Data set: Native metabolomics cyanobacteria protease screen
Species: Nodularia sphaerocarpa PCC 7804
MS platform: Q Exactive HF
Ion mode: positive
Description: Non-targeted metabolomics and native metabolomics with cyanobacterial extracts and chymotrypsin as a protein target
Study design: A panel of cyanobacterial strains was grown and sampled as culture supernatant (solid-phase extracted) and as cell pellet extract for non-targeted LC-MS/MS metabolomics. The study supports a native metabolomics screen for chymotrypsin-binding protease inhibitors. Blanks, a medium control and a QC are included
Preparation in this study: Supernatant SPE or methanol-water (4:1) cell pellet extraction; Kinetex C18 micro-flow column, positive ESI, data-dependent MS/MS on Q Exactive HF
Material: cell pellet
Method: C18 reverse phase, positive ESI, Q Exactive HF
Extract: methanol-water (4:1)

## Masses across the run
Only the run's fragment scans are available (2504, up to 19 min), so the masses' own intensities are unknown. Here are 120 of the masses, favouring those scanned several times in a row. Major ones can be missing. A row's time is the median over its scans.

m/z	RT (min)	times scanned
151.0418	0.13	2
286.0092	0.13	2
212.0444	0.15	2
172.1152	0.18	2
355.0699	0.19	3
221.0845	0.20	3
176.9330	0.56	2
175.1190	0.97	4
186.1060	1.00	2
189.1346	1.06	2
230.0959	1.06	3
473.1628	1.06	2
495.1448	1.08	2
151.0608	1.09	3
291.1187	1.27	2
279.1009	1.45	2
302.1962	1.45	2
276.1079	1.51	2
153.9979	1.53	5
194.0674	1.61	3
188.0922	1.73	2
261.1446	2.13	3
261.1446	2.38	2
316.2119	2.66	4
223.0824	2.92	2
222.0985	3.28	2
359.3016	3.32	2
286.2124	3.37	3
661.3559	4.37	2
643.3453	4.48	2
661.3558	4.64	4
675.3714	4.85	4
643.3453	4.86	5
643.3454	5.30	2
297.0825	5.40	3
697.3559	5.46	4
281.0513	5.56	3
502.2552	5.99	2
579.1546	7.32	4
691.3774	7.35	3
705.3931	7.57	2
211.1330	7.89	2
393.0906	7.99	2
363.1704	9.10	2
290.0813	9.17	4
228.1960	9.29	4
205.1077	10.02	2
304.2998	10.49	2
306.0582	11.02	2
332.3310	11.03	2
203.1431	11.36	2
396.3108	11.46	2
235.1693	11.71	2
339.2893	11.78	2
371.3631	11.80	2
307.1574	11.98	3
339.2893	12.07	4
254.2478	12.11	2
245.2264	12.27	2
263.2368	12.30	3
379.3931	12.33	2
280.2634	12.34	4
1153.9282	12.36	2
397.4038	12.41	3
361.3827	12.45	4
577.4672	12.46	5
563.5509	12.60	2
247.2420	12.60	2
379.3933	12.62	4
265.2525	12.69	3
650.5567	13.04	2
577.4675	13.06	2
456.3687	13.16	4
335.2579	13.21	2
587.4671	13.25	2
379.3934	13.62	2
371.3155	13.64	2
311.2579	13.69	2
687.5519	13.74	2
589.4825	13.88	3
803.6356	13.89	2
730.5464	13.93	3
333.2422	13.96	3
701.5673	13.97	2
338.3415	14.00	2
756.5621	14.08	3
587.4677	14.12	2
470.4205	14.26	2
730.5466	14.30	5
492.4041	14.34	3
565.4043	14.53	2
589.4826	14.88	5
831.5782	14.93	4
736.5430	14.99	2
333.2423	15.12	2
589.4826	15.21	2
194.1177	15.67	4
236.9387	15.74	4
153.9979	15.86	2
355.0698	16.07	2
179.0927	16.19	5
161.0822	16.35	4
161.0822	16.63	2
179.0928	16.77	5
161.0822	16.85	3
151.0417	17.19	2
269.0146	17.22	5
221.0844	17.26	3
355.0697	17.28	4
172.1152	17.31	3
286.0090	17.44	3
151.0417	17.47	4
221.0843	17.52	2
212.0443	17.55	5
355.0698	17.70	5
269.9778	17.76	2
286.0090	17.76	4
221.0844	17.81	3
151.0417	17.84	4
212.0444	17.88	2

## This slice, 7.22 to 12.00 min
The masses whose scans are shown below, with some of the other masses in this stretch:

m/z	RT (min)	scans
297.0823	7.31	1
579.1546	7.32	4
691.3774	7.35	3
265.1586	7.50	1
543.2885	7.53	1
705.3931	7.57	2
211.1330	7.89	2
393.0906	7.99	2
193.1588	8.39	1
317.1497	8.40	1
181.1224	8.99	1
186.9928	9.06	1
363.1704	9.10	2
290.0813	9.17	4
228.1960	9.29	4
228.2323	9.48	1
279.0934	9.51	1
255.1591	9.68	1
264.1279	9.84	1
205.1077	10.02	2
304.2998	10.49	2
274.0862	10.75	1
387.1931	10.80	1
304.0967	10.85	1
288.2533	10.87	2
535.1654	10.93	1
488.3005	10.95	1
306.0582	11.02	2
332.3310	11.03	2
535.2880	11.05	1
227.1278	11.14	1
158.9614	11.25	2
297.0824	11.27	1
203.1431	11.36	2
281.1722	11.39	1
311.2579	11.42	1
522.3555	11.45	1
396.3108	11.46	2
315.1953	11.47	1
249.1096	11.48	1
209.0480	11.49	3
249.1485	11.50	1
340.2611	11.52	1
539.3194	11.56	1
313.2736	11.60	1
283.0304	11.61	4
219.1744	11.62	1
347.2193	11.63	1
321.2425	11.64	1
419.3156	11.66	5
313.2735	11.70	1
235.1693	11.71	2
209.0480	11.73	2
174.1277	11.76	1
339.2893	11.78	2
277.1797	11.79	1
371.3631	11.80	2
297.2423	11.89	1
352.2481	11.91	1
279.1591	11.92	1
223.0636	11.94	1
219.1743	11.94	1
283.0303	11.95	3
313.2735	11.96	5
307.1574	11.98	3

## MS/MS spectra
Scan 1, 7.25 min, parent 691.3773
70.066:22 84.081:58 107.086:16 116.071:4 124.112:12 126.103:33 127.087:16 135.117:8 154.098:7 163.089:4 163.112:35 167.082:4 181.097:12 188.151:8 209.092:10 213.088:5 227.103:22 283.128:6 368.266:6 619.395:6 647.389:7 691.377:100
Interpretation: Mass differences fit CO2 to 647.389. By mass alone: 167.082 C8H11N2O2+, 154.098 C7H12N3O+, 135.117 C10H15+, 127.087 C6H11N2O+, 126.103 C6H12N3+, 124.112 C8H14N+, 116.071 C5H10NO2+, 107.086 C8H11+, 84.081 C5H10N+, 70.066 C4H8N+. Commonly read as 84.081 (lysine or pipecolate immonium), 70.066 (proline immonium), though other structures fit.

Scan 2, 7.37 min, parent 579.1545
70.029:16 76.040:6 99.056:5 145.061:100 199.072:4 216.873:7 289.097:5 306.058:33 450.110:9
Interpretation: By mass alone: 145.061 C5H9N2O3+, 99.056 C4H7N2O+, 76.040 C2H6NO2+, 70.029 C3H4NO+.

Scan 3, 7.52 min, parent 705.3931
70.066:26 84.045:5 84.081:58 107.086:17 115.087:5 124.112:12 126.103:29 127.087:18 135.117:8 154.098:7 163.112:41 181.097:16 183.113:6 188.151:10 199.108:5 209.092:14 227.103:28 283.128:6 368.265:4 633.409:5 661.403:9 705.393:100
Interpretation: By mass alone: 163.112 C11H15O+, 154.098 C7H12N3O+, 135.117 C10H15+, 127.087 C6H11N2O+, 126.103 C6H12N3+, 124.112 C8H14N+, 115.087 C5H11N2O+, 107.086 C8H11+, 84.081 C5H10N+, 84.045 C4H6NO+, 70.066 C4H8N+. Commonly read as 84.081 (lysine or pipecolate immonium), 70.066 (proline immonium), though other structures fit.

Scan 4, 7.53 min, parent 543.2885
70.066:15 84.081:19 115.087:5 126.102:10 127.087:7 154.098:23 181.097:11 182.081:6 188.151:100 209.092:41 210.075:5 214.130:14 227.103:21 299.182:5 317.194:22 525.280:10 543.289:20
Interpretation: Tentative formulas, best first: C22H39N8O8+ 0.12. By mass alone: 154.098 C7H12N3O+, 127.087 C6H11N2O+, 84.081 C5H10N+, 70.066 C4H8N+. Commonly read as 84.081 (lysine or pipecolate immonium), 70.066 (proline immonium), though other structures fit.

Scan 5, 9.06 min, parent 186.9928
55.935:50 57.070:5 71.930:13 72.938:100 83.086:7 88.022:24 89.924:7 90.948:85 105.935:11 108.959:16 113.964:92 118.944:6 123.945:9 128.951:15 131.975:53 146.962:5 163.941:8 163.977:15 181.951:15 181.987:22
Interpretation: Reads as inorganic or metal-containing ion.

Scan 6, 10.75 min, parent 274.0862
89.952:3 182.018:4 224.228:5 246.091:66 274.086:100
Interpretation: Ion C18H12NO2+, likely [M+H]+ of C18H11NO2; structure open.
Peaks: 274.086 C18H12NO2+ precursor | 246.091 C17H12NO+ loss of CO

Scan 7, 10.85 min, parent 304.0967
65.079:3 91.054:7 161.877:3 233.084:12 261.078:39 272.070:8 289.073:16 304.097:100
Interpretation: Ion C19H14NO3+, likely [M+H]+ of C19H13NO3; structure open.

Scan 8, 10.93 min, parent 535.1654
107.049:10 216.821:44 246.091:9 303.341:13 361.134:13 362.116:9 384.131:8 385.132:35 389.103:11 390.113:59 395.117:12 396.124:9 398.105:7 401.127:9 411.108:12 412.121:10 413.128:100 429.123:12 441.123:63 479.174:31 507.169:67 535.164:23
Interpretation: Ion C35H23N2O4+, likely [M+H]+ of C35H22N2O4; structure open.

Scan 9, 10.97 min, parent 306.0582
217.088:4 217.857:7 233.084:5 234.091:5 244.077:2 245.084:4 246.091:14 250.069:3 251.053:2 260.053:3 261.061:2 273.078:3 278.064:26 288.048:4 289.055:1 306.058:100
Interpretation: Ion C18H12NO2S+, likely [M+H]+ of C18H11NO2S; structure open.
Peaks: 306.058 C18H12NO2S+ precursor | 288.048 C18H10NOS+ loss of H2O | 278.064 C17H12NOS+ loss of CO | 273.078 C18H11NO2+• | 260.053 C17H10NS+ loss of CH2O2 | 251.053 C16H11OS+ loss of C2HNO | 250.069 C16H12NS+ loss of C2O2 | 246.091 C17H12NO+ loss of COS | 245.084 C17H11NO+• | 244.077 C17H10NO+ loss of CH2OS | 233.084 C16H11NO+• | 217.088 C16H11N+•

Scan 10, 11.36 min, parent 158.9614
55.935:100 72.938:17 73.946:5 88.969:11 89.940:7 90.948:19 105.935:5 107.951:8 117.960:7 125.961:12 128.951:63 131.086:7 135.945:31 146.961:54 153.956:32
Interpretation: Reads as salt cluster ion.

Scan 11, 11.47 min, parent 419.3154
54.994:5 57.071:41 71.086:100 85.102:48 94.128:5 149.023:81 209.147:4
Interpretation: Tentative formulas, best first: C26H43O4+ 0.80. Top candidate: [M+H]+ of C26H42O4. Under C26H43O4+: assigned product ions: 149.023 C8H5O3+, 85.102 C6H13+, 71.086 C5H11+, 57.071 C4H9+.

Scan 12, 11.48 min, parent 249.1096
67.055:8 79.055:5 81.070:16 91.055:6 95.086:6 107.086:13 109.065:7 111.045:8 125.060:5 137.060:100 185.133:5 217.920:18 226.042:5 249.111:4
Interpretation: Tentative composition C12H18NaO4+.
Peaks: 249.111 C12H18NaO4+ precursor | 137.060 C8H9O2+ loss of C4H9NaO2 | 125.060 C7H9O2+ loss of C5H9NaO2 | 111.045 C6H7O2+ loss of C6H11NaO2 | 109.065 C7H9O+ loss of C5H9NaO3 | 107.086 C8H11+ loss of C4H7NaO4 | 95.086 C7H11+ loss of C5H7NaO4 | 91.055 C7H7+ loss of C5H11NaO4 | 81.070 C6H9+ loss of C6H9NaO4 | 79.055 C6H7+ loss of C6H11NaO4 | 67.055 C5H7+ loss of C7H11NaO4

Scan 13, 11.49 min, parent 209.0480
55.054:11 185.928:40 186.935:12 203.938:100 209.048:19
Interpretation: Reads as inorganic or metal-containing ion. This scan alone may not settle the call.

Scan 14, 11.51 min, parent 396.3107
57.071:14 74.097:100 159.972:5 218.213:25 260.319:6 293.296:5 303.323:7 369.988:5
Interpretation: The ion is C23H42NO4+. This scan alone may not settle the call.
Peaks: 74.097 C4H12N+ | 57.071 C4H9+

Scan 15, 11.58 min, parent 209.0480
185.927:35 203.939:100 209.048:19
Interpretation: Reads as inorganic or metal-containing ion. This scan alone may not settle the call.

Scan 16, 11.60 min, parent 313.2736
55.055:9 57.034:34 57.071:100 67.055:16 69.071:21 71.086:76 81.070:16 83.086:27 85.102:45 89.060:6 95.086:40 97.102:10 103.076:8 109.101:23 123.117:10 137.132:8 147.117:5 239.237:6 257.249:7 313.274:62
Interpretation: Likely the lipid MG 16:0 (C19H38O4, [M+H-H2O]+).
Peaks: 313.274 C19H37O3+ precursor | 257.249 C16H33O2+ loss of C3H4O | 239.237 C16H31O+ loss of C3H6O2 | 147.117 C11H15+ | 137.132 C10H17+ loss of C9H20O3 | 123.117 C9H15+ loss of C10H22O3 | 109.101 C8H13+ | 103.076 C5H11O2+ | 97.102 C7H13+ | 95.086 C7H11+ | 85.102 C6H13+ | 83.086 C6H11+ | 81.070 C6H9+ | 71.086 C5H11+ | 69.071 C5H9+ | 67.055 C5H7+ | 57.071 C4H9+ | 57.034 C3H5O+ | 55.055 C4H7+

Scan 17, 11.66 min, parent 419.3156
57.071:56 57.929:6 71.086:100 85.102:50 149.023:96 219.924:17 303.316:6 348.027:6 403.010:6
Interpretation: By mass alone: 85.102 C6H13+, 71.086 C5H11+.

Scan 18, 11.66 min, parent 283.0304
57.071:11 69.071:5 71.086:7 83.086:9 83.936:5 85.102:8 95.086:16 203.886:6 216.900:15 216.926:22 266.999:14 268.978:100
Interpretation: Reads as inorganic or metal-containing ion.

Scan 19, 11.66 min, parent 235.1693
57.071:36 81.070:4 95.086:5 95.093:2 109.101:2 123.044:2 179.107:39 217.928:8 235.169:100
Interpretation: [M+H]+ of C15H22O2; a weak lead is 3,5-Ditert-butyl-4-hydroxybenzaldehyde, CC(C)(C)c1cc(C=O)cc(C(C)(C)C)c1O or something close to it.
Structure candidates for C15H22O2 [M+H]+, most likely first: 0.43 3,5-Ditert-butyl-4-hydroxybenzaldehyde, CC(C)(C)c1cc(C=O)cc(C(C)(C)C)c1O | 0.06 3,5-Di-tert-butylsalicylaldehyde, CC(C)(C)c1cc(C=O)c(O)c(C(C)(C)C)c1 | 0.51 none of these
Peaks: 235.169 C15H23O2+ precursor | 179.107 C11H15O2+ loss of C4H8 | 123.044 C7H7O2+ loss of C8H16 | 109.101 C8H13+ loss of C7H10O2 | 95.086 C7H11+ loss of C8H12O2 | 81.070 C6H9+ loss of C9H14O2 | 57.071 C4H9+ loss of C11H14O2

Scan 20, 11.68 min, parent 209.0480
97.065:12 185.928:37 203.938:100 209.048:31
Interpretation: Reads as inorganic or metal-containing ion. This scan alone may not settle the call.

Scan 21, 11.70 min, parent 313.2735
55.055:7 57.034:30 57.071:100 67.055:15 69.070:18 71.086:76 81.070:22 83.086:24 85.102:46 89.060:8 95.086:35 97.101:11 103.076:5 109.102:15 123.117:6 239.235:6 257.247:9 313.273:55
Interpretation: Likely the lipid MG 16:0 (C19H38O4, [M+H-H2O]+).
Peaks: 313.273 C19H37O3+ precursor | 123.117 C9H15+ loss of C10H22O3 | 109.102 C8H13+ | 103.076 C5H11O2+ | 97.101 C7H13+ | 95.086 C7H11+ | 85.102 C6H13+ | 83.086 C6H11+ | 81.070 C6H9+ | 71.086 C5H11+ | 69.070 C5H9+ | 67.055 C5H7+ | 57.071 C4H9+ | 57.034 C3H5O+ | 55.055 C4H7+

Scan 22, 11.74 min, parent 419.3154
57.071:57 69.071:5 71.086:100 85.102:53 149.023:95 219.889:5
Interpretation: By mass alone: 149.023 C8H5O3+, 85.102 C6H13+, 71.086 C5H11+. Commonly read as 149.023 (phthalate), though other structures fit.

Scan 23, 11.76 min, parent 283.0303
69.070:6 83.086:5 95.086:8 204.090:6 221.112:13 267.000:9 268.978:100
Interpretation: Reads as inorganic or metal-containing ion. This scan alone may not settle the call.

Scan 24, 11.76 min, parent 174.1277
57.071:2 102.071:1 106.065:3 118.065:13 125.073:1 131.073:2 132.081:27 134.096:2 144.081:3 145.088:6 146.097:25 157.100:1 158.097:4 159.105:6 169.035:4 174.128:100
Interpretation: [M+H]+ of C12H15N, probably 2,2,4-Trimethyl-1,2-dihydroquinoline, CC1=CC(C)(C)Nc2ccccc21. Likely class: Quinolines and derivatives.
Structure candidates for C12H15N [M+H]+, most likely first: 0.85 2,2,4-Trimethyl-1,2-dihydroquinoline, CC1=CC(C)(C)Nc2ccccc21 | 0.15 none of these
Peaks: 174.128 C12H16N+ precursor | 159.105 C11H13N+• | 158.097 C11H12N+ loss of CH4 | 146.097 C10H12N+ loss of C2H4 | 145.088 C10H11N+• | 144.081 C10H10N+ loss of C2H6 | 134.096 C9H12N+ loss of C3H4 | 132.081 C9H10N+ loss of C3H6 | 118.065 C8H8N+ loss of C4H8 | 106.065 C7H8N+ loss of C5H8 | 57.071 C4H9+ loss of C8H7N

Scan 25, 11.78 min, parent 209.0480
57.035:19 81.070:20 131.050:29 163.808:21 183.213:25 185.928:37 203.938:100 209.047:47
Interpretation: Reads as inorganic or metal-containing ion.

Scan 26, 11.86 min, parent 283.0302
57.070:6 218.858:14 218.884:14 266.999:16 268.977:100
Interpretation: Reads as inorganic or metal-containing ion.

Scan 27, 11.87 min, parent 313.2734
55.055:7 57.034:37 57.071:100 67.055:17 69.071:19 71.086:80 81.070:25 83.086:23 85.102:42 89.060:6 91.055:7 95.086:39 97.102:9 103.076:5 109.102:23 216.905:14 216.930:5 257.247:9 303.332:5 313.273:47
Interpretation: Likely the lipid MG 16:0 (C19H38O4, [M+H-H2O]+).
Peaks: 313.273 C19H37O3+ precursor | 257.247 C16H33O2+ loss of C3H4O | 109.102 C8H13+ | 103.076 C5H11O2+ | 97.102 C7H13+ | 95.086 C7H11+ | 91.055 C7H7+ | 85.102 C6H13+ | 83.086 C6H11+ | 81.070 C6H9+ | 71.086 C5H11+ | 69.071 C5H9+ | 67.055 C5H7+ | 57.071 C4H9+ | 57.034 C3H5O+ | 55.055 C4H7+

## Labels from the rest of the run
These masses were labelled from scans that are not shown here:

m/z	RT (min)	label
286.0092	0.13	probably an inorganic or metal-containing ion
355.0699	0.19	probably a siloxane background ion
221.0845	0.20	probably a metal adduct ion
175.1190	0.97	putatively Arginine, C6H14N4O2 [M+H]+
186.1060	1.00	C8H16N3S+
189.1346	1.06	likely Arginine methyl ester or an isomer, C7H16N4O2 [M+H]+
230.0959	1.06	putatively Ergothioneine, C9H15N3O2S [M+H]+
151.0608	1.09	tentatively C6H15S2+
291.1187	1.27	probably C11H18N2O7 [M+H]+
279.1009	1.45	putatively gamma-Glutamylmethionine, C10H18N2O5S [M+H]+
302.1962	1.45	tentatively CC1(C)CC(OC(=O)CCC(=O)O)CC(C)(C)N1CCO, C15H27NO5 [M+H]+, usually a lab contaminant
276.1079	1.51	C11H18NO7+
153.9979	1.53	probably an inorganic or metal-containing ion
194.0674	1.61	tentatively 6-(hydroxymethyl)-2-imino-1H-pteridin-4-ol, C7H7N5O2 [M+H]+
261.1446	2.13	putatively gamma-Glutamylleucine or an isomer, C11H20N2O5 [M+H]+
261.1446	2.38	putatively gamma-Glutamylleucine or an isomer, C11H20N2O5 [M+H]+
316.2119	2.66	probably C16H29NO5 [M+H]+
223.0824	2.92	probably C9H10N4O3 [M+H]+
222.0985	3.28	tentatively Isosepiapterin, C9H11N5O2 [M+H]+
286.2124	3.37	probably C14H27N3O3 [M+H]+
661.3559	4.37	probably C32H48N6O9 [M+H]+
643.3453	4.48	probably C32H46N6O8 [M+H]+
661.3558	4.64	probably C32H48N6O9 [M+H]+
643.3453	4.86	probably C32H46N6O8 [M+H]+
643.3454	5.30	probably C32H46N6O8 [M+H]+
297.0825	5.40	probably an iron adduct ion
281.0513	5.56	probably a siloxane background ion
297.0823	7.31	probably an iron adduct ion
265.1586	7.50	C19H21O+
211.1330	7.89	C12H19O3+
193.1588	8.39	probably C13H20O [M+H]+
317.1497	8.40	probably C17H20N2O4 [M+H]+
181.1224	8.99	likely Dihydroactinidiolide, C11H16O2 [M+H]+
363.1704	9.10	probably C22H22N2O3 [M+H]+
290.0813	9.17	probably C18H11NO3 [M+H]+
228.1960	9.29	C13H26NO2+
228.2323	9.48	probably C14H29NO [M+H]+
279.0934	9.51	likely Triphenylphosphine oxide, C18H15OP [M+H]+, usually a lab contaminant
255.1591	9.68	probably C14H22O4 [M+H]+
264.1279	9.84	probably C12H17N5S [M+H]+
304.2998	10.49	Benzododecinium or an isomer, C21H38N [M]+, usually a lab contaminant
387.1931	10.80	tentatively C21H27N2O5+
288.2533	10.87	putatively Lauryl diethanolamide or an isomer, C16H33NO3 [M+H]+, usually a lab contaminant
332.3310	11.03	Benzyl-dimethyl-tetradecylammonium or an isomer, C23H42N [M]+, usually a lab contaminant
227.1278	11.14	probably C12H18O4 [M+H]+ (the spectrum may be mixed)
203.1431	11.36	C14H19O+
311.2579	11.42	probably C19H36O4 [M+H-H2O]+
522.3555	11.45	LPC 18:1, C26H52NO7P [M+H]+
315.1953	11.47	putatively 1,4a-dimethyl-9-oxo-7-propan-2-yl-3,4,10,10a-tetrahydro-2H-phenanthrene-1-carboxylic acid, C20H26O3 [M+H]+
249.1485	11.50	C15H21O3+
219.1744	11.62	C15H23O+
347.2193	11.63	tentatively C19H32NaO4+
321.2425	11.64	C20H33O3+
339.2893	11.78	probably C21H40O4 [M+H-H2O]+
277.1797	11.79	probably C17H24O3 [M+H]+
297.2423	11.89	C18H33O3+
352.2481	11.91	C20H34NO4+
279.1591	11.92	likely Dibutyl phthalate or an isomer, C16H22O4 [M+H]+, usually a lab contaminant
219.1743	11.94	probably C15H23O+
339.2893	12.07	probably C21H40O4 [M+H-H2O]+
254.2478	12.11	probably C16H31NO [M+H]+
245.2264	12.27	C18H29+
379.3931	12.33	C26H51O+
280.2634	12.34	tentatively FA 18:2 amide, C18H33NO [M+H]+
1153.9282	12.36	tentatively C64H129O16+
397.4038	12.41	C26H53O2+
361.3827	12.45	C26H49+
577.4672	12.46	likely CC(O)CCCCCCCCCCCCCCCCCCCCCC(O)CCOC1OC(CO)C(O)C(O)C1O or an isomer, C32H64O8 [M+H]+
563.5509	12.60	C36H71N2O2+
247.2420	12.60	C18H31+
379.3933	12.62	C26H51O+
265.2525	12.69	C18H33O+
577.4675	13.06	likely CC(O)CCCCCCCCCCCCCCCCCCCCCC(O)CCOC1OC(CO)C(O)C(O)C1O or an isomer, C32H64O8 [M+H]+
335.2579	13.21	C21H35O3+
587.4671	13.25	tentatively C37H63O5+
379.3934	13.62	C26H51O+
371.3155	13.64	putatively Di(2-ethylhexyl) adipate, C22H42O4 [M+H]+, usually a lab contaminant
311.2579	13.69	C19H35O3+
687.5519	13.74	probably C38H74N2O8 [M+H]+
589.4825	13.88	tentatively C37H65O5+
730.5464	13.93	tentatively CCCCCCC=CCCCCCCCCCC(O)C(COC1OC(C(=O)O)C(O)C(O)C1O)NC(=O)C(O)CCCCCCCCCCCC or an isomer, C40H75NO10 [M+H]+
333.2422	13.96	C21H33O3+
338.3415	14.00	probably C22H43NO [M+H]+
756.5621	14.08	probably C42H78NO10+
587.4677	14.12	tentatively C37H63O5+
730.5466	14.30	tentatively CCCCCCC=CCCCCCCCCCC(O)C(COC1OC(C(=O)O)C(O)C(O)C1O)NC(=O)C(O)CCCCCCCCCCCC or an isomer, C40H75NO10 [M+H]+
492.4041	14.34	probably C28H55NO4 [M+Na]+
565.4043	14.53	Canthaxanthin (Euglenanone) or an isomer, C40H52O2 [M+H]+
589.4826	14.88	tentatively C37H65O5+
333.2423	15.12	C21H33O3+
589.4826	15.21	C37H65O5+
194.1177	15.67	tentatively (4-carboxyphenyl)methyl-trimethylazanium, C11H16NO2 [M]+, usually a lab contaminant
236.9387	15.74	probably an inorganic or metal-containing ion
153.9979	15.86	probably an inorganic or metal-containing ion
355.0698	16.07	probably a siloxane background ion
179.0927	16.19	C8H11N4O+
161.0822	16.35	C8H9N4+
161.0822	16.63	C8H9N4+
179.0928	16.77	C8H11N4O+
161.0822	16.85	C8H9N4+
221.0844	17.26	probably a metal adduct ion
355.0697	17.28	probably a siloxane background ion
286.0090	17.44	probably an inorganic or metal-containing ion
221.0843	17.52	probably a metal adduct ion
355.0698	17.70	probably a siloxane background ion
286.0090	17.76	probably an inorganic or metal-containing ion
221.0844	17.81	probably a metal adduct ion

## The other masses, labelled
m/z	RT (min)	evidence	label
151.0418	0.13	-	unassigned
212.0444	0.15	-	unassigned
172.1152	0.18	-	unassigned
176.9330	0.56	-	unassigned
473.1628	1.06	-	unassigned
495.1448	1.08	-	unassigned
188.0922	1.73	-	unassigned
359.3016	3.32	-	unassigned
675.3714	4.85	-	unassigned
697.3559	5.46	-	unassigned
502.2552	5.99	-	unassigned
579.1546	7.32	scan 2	unassigned
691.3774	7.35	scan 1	unassigned
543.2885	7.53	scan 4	unassigned
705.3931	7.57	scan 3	unassigned
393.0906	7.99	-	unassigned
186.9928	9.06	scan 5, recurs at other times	probably an inorganic or metal-containing ion (perhaps background, or a peak's tail)
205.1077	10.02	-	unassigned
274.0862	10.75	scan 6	probably C18H11NO2 [M+H]+
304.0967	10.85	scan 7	probably C19H13NO3 [M+H]+
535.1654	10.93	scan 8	probably C35H22N2O4 [M+H]+
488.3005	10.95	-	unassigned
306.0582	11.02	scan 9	probably C18H11NO2S [M+H]+
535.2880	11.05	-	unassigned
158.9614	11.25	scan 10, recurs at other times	probably a salt cluster ion (perhaps background, or a peak's tail)
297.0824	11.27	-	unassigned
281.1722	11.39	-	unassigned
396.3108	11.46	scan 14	probably C23H42NO4+
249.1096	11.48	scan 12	tentatively C12H18NaO4+
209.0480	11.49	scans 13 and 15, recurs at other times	probably an inorganic or metal-containing ion (perhaps background, or a peak's tail)
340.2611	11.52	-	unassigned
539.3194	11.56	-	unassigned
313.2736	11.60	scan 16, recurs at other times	likely MG 16:0, C19H38O4 [M+H-H2O]+ (perhaps background, or a peak's tail)
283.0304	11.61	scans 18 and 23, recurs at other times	probably an inorganic or metal-containing ion (perhaps background, or a peak's tail)
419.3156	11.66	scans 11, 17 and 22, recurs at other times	unassigned (perhaps background, or a peak's tail)
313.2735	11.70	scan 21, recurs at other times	likely MG 16:0, C19H38O4 [M+H-H2O]+ (perhaps background, or a peak's tail)
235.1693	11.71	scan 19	tentatively 3,5-Ditert-butyl-4-hydroxybenzaldehyde or an isomer, C15H22O2 [M+H]+, usually a lab contaminant
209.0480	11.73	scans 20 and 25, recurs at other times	probably an inorganic or metal-containing ion (perhaps background, or a peak's tail)
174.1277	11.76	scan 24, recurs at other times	likely 2,2,4-Trimethyl-1,2-dihydroquinoline, C12H15N [M+H]+, usually a lab contaminant (perhaps background, or a peak's tail)
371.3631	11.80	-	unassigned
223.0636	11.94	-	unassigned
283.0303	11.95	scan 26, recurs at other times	probably an inorganic or metal-containing ion (perhaps background, or a peak's tail)
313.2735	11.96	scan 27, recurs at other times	likely MG 16:0, C19H38O4 [M+H-H2O]+ (perhaps background, or a peak's tail)
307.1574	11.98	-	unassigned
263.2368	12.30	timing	probably [M+H-NH3]+ of the molecule that gives 280.2634 (tentatively FA 18:2 amide)
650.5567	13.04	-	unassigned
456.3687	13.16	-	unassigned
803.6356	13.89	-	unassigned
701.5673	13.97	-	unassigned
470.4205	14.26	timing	probably [M+H]+ of the molecule that gives 492.4041 (C28H55NO4)
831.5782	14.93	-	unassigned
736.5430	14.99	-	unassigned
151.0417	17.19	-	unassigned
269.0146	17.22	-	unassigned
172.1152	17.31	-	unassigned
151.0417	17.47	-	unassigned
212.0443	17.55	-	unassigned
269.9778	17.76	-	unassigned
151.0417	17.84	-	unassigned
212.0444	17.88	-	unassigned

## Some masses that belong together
- At 12.34 min, 2 masses probably come from one molecule, tentatively FA 18:2 amide (C18H33NO): 280.2634 [M+H]+ and 263.2368 [M+H-NH3]+.
- At 14.34 min, 2 masses probably come from one molecule, C28H55NO4: 492.4041 [M+Na]+ and 470.4205 [M+H]+.